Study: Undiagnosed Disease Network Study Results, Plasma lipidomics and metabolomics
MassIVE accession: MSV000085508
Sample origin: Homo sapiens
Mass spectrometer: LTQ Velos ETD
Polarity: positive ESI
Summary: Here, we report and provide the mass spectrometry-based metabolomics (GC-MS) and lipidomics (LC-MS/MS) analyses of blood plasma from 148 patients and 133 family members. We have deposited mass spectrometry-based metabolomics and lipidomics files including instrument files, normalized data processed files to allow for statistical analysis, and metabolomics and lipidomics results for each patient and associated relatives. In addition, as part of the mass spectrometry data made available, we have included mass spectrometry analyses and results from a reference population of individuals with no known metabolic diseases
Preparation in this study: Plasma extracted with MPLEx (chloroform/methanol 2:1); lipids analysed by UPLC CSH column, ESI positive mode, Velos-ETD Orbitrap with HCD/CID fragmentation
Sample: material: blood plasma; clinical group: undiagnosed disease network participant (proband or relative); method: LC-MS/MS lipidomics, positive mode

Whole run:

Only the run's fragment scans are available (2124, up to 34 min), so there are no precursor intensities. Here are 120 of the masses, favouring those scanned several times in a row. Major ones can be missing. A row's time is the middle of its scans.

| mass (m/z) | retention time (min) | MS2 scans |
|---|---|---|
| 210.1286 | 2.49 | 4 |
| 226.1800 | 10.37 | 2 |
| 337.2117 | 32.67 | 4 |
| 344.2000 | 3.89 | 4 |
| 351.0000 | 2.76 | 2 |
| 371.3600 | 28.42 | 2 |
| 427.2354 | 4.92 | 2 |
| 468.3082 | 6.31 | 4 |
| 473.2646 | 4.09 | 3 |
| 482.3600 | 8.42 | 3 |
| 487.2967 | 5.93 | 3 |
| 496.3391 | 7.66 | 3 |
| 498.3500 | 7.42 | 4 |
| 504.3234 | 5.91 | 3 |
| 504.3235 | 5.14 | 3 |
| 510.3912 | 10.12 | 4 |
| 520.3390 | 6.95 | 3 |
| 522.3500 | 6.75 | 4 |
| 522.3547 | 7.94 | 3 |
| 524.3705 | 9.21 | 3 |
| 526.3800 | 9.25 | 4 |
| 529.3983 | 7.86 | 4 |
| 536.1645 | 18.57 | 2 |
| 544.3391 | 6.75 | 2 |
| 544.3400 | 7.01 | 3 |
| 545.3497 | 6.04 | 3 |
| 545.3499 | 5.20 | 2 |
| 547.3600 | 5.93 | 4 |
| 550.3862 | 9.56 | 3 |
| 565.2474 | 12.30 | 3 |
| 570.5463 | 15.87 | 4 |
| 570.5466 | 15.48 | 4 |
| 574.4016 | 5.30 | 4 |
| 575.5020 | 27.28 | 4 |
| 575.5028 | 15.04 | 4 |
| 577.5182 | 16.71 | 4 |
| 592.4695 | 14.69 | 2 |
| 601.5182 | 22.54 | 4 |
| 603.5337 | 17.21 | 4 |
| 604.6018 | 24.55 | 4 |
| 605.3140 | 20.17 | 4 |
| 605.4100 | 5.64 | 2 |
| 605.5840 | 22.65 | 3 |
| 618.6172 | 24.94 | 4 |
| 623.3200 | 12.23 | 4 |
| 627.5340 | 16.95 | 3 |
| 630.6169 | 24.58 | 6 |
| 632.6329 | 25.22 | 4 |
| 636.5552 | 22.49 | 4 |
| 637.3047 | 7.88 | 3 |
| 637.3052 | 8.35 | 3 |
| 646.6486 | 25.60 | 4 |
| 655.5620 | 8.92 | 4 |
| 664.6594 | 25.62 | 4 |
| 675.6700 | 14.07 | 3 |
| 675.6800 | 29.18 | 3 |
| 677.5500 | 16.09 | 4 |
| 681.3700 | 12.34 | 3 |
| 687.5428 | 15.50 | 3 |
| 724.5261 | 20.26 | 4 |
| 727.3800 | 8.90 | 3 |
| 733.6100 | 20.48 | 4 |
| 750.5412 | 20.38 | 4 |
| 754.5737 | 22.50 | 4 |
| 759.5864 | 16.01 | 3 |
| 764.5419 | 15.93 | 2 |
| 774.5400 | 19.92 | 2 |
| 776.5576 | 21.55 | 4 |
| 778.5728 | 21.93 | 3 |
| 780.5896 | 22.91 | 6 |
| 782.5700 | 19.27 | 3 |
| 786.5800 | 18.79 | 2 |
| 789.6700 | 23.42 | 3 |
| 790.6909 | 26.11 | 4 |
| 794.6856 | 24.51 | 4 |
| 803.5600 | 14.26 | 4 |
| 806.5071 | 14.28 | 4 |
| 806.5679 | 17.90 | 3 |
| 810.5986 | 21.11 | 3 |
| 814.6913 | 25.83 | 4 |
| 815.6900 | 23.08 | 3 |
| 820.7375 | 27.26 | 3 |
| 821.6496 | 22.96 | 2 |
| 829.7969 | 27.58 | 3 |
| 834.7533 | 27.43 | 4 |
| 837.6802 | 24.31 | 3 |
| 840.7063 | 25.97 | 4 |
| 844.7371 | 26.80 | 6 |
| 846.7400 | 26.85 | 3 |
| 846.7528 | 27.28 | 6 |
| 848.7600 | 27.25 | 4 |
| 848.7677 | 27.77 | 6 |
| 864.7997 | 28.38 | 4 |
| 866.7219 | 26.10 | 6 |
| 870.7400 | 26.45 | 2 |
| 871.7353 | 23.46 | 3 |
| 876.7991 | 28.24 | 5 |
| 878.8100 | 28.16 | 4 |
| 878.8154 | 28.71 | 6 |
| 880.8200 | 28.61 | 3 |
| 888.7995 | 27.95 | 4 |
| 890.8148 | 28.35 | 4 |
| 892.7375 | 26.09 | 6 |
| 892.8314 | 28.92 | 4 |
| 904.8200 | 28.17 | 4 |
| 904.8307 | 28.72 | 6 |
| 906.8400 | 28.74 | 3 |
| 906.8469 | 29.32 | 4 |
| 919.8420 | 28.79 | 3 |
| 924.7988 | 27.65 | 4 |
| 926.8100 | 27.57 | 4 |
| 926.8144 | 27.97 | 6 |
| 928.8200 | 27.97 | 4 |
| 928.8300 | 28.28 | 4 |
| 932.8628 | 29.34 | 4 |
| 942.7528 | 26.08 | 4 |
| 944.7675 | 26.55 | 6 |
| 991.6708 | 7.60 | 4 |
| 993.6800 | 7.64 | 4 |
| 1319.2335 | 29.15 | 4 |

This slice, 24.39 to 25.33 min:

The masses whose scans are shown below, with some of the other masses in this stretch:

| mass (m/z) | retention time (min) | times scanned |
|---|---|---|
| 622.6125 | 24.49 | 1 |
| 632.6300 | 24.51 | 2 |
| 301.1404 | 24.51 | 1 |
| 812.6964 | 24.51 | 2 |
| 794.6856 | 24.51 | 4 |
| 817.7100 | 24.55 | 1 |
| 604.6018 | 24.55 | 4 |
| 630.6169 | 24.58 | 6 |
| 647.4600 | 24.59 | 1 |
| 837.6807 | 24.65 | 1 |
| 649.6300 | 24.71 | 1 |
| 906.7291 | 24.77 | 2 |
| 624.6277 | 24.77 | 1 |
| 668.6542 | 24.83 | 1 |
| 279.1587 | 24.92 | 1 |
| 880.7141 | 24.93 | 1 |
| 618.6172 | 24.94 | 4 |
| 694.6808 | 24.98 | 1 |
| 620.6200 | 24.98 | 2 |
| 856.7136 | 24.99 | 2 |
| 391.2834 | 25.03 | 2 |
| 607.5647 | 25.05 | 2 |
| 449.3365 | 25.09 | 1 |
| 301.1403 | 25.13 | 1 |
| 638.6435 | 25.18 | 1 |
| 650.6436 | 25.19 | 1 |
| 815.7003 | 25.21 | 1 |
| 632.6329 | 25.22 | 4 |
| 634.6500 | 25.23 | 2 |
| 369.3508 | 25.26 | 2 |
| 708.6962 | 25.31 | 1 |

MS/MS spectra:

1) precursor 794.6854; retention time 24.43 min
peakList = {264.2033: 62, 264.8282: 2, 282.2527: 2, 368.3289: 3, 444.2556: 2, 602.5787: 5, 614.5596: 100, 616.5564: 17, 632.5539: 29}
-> Composition C48H92NO7+; not identified further. This scan alone may not settle the call.

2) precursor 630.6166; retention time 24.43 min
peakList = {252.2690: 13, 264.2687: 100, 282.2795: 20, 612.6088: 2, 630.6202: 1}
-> Tentatively the lipid Cer 42:2;O2 (C42H81NO3, [M+H-H2O]+).
Peak formulas, by exact mass: 630.6202 = C42H80NO2+ precursor | 282.2795 = C18H36NO+ | 264.2687 = C18H34N+ | 252.2690 = C17H34N+

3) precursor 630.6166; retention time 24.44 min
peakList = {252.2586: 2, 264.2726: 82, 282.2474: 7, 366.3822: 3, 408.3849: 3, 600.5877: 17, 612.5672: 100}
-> Best ion formula, uncertain: C42H80NO2+. Much of the strong signal is not assigned to this ion.

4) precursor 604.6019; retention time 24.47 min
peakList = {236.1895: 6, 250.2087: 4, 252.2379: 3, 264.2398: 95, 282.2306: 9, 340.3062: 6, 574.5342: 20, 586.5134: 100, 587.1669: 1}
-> Reads as inorganic or metal-containing ion.

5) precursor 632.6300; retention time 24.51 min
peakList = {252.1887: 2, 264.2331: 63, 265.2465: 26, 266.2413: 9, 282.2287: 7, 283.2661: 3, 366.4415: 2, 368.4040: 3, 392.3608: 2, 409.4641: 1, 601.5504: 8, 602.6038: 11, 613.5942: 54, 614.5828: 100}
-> Composition C42H82NO2+; not identified further. This scan alone may not settle the call. Much of the strong signal is not assigned to this ion.

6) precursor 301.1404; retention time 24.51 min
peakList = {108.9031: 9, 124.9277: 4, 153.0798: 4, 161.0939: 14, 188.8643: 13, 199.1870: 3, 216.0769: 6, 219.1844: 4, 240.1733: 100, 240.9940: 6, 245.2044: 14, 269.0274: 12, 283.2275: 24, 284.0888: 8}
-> Composition C16H22NaO4+; not identified further. Another ion of the same compound would help confirm this. Much of the strong signal is not assigned to this ion.

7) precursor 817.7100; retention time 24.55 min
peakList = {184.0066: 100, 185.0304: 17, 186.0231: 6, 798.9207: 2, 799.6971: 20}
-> Best ion formula, uncertain: C47H98N2O6P+. This scan alone may not settle the call.

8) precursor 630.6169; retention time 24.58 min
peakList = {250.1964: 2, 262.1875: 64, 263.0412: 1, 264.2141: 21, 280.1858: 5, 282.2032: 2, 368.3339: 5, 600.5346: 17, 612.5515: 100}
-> Best ion formula, uncertain: C42H80NO2+. This scan alone may not settle the call. Much of the strong signal is not assigned to this ion.

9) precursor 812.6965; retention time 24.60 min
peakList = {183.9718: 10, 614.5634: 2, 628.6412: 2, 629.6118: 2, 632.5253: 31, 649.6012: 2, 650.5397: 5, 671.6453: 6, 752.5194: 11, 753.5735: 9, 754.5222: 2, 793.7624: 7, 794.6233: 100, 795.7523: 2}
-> Best ion formula, uncertain: C48H94NO8+. This scan alone may not settle the call. Much of the strong signal is not assigned to this ion.

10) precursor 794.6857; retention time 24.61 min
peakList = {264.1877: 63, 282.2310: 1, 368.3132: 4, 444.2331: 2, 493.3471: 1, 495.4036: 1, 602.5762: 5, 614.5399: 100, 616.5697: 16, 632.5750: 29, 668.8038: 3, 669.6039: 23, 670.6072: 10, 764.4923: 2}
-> Composition C48H92NO7+; not identified further. This scan alone may not settle the call.

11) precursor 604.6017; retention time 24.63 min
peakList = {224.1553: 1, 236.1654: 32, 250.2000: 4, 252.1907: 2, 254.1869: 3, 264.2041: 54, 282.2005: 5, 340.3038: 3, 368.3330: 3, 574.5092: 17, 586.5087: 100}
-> Composition C40H78NO2+; not identified further. This scan alone may not settle the call. Much of the strong signal is not assigned to this ion.

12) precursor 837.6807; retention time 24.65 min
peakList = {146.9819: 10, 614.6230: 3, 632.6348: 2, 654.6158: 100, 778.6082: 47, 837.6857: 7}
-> Probably SM 42:1;O2, C47H95N2O6P, as [M+Na]+.
Peak formulas, by exact mass: 837.6857 = C47H95N2NaO6P+ precursor | 778.6082 = C44H86NNaO6P+ (loss of C3H9N) | 146.9819 = C2H5NaO4P+

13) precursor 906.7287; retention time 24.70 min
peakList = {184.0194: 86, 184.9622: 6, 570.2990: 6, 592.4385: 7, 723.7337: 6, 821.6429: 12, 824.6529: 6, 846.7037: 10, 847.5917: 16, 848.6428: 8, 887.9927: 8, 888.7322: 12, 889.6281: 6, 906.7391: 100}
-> Best ion formula, uncertain: C54H101NO7P+. This scan alone may not settle the call.

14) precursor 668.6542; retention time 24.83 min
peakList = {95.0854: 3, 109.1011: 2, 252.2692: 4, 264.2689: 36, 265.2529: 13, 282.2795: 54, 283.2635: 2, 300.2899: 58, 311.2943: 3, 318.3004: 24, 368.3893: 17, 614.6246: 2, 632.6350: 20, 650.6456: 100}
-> Probably Cer 42:0;O3, C42H85NO4, as [M+H]+.
Peak formulas, by exact mass: 650.6456 = C42H84NO3+ (loss of H2O) | 632.6350 = C42H82NO2+ (loss of 2 H2O) | 368.3893 = C24H50NO+ | 318.3004 = C18H40NO3+ | 300.2899 = C18H38NO2+ | 282.2795 = C18H36NO+ | 265.2529 = C18H33O+ | 264.2689 = C18H34N+ | 252.2692 = C17H34N+

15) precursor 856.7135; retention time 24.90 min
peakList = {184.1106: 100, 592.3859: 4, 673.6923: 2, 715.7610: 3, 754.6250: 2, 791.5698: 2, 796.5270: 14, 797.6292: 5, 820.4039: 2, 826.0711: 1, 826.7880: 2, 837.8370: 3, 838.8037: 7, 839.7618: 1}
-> Probably PC O-42:2, C50H98NO7P, as [M+H]+. This scan alone may not settle the call.
Peak formulas, by exact mass: 184.1106 = C6H19NO3P+

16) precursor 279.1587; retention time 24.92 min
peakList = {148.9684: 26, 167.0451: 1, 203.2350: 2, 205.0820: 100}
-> Best ion formula, uncertain: C16H23O4+. Much of the strong signal is not assigned to this ion.

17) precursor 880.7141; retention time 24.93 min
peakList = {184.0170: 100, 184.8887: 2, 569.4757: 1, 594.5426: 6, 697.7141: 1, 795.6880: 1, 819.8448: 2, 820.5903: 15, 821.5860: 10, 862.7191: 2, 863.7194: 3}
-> Best ion formula, uncertain: C52H99NO7P+. This scan alone may not settle the call.

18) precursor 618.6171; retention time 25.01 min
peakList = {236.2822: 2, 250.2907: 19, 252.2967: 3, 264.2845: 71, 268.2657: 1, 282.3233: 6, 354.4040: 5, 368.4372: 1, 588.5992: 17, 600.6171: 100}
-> Composition C41H80NO2+; not identified further. This scan alone may not settle the call. Much of the strong signal is not assigned to this ion.

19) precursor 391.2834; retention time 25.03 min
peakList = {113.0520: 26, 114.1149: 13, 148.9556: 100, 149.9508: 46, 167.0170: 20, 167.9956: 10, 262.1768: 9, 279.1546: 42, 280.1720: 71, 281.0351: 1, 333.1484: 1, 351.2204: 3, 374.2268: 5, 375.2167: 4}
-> Best ion formula, uncertain: C24H39O4+. Much of the strong signal is not assigned to this ion.

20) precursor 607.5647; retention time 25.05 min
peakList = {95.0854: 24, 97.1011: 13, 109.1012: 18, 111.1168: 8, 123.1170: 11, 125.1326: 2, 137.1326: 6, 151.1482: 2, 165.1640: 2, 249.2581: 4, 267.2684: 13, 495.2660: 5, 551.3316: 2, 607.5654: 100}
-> Composition C39H75O4+; not identified further. Likely class: Glycerolipids.
Peak formulas, by exact mass: 607.5654 = C39H75O4+ precursor | 267.2684 = C18H35O+ | 249.2581 = C18H33+ | 165.1640 = C12H21+ | 151.1482 = C11H19+ | 137.1326 = C10H17+ | 125.1326 = C9H17+ | 123.1170 = C9H15+ | 111.1168 = C8H15+ | 109.1012 = C8H13+ | 97.1011 = C7H13+ | 95.0854 = C7H11+

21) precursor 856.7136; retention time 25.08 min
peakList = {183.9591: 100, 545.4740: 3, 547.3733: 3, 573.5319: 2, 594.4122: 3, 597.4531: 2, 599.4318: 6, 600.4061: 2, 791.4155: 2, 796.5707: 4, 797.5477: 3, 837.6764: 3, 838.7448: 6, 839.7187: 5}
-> Best ion formula, uncertain: C50H99NO7P+. This scan alone may not settle the call. Much of the strong signal is not assigned to this ion.

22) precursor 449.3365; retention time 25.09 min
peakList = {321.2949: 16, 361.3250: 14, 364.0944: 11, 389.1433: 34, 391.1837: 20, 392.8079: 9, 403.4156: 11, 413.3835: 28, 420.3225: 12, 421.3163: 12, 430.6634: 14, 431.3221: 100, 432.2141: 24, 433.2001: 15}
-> Best ion formula, uncertain: C26H45N2O4+. This scan alone may not settle the call.

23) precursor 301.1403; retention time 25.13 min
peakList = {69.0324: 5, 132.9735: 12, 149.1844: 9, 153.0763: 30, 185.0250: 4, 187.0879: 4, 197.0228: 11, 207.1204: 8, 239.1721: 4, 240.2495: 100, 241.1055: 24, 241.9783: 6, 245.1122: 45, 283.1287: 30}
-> Composition C16H22NaO4+; not identified further. Another ion of the same compound would help confirm this. Much of the strong signal is not assigned to this ion.

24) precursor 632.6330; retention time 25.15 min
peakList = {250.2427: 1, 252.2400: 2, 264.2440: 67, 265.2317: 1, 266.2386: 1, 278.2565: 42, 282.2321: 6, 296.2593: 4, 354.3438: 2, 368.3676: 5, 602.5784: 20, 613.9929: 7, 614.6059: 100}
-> Best ion formula, uncertain: C42H82NO2+. This scan alone may not settle the call. Much of the strong signal is not assigned to this ion.

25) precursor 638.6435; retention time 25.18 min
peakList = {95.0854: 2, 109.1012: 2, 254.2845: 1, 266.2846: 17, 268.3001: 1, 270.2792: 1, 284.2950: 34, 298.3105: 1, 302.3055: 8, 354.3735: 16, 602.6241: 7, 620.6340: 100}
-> Probably Cer 41:0;O2, C41H83NO3, as [M+H]+.
Peak formulas, by exact mass: 620.6340 = C41H82NO2+ (loss of H2O) | 602.6241 = C41H80NO+ (loss of 2 H2O) | 354.3735 = C23H48NO+ | 302.3055 = C18H40NO2+ | 284.2950 = C18H38NO+ | 266.2846 = C18H36N+

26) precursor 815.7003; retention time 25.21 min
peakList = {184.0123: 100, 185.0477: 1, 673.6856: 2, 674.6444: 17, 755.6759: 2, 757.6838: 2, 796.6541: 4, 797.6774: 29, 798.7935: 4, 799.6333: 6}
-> Best ion formula, uncertain: C47H96N2O6P+.

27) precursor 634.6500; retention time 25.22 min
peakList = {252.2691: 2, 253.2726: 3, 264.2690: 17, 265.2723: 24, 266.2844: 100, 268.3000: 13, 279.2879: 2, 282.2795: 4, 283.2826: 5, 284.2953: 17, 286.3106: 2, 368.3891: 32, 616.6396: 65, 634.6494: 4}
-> Composition C42H84NO2+; not identified further.
Peak formulas, by exact mass: 634.6494 = C42H84NO2+ precursor | 616.6396 = C42H82NO+ (loss of H2O) | 368.3891 = C24H50NO+ | 284.2953 = C18H38NO+ | 268.3000 = C18H38N+ | 266.2844 = C18H36N+ | 264.2690 = C18H34N+

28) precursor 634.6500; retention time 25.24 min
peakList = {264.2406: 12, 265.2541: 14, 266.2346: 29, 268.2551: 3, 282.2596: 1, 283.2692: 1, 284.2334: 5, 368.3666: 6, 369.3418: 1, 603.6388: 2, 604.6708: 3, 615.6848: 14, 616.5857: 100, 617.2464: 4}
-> Composition C42H84NO2+; not identified further. This scan alone may not settle the call. Much of the strong signal is not assigned to this ion.

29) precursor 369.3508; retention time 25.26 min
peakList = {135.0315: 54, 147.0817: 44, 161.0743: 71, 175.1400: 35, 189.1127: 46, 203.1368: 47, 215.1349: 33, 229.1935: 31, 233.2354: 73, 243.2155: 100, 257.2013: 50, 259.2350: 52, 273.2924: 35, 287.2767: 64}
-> Best ion formula, uncertain: C27H45+. This scan alone may not settle the call. Much of the strong signal is not assigned to this ion.

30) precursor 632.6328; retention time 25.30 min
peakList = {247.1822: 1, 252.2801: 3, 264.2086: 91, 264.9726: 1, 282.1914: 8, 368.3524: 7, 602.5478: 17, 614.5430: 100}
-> Composition C42H82NO2+; not identified further. This scan alone may not settle the call. Much of the strong signal is not assigned to this ion.

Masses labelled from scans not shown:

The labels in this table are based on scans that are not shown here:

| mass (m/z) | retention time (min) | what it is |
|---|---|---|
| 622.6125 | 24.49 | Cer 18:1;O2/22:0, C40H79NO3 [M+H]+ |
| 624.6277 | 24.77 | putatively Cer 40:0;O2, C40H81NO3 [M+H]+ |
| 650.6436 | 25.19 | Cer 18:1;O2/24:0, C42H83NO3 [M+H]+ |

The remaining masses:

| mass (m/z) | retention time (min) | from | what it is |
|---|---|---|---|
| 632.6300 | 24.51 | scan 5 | probably C42H82NO2+ (the spectrum may be mixed) |
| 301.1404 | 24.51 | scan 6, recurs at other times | probably C16H22NaO4+ (the spectrum may be mixed) (perhaps background, or a peak's tail) |
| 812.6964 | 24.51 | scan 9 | tentatively C48H94NO8+ (the spectrum may be mixed) |
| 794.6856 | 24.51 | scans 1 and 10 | probably C48H92NO7+ |
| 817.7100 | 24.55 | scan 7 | tentatively C47H98N2O6P+ |
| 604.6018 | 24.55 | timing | probably [M+H-H2O]+ of the molecule that gives 622.6125 (Cer 18:1;O2/22:0) |
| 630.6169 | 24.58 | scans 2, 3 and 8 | tentatively Cer 42:2;O2, C42H81NO3 [M+H-H2O]+ |
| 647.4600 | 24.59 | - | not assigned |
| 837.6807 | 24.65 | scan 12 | likely SM 42:1;O2, C47H95N2O6P [M+Na]+ |
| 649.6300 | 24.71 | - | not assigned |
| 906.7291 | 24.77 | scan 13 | tentatively C54H101NO7P+ |
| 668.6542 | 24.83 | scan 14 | likely Cer 42:0;O3, C42H85NO4 [M+H]+ |
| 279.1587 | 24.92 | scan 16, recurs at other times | tentatively C16H23O4+ (the spectrum may be mixed) (perhaps background, or a peak's tail) |
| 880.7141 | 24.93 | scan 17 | tentatively C52H99NO7P+ |
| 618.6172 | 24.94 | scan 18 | probably C41H80NO2+ (the spectrum may be mixed) |
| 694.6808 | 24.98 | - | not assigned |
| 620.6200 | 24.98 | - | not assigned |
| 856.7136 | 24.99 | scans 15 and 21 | likely PC O-42:2, C50H98NO7P [M+H]+ |
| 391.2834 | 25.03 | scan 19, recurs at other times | tentatively C24H39O4+ (the spectrum may be mixed) (perhaps background, or a peak's tail) |
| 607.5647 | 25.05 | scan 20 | C39H75O4+ |
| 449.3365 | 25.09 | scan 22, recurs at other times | tentatively C26H45N2O4+ (perhaps background, or a peak's tail) |
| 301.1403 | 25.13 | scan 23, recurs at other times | probably C16H22NaO4+ (the spectrum may be mixed) (perhaps background, or a peak's tail) |
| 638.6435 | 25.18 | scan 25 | likely Cer 41:0;O2, C41H83NO3 [M+H]+ |
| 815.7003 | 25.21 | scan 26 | tentatively C47H96N2O6P+ |
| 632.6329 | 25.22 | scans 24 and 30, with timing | probably [M+H-H2O]+ of the molecule that gives 650.6436 (Cer 18:1;O2/24:0) |
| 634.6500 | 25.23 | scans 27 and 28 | C42H84NO2+ |
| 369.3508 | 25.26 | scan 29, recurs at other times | tentatively C27H45+ (the spectrum may be mixed) (perhaps background, or a peak's tail) |
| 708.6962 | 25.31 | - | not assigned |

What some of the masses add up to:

- At 24.49 min, 2 masses probably come from one molecule, Cer 18:1;O2/22:0 (C40H79NO3): 622.6125 [M+H]+ and 604.6018 [M+H-H2O]+.
- At 25.19 min, 2 masses probably come from one molecule, Cer 18:1;O2/24:0 (C42H83NO3): 650.6436 [M+H]+ and 632.6329 [M+H-H2O]+.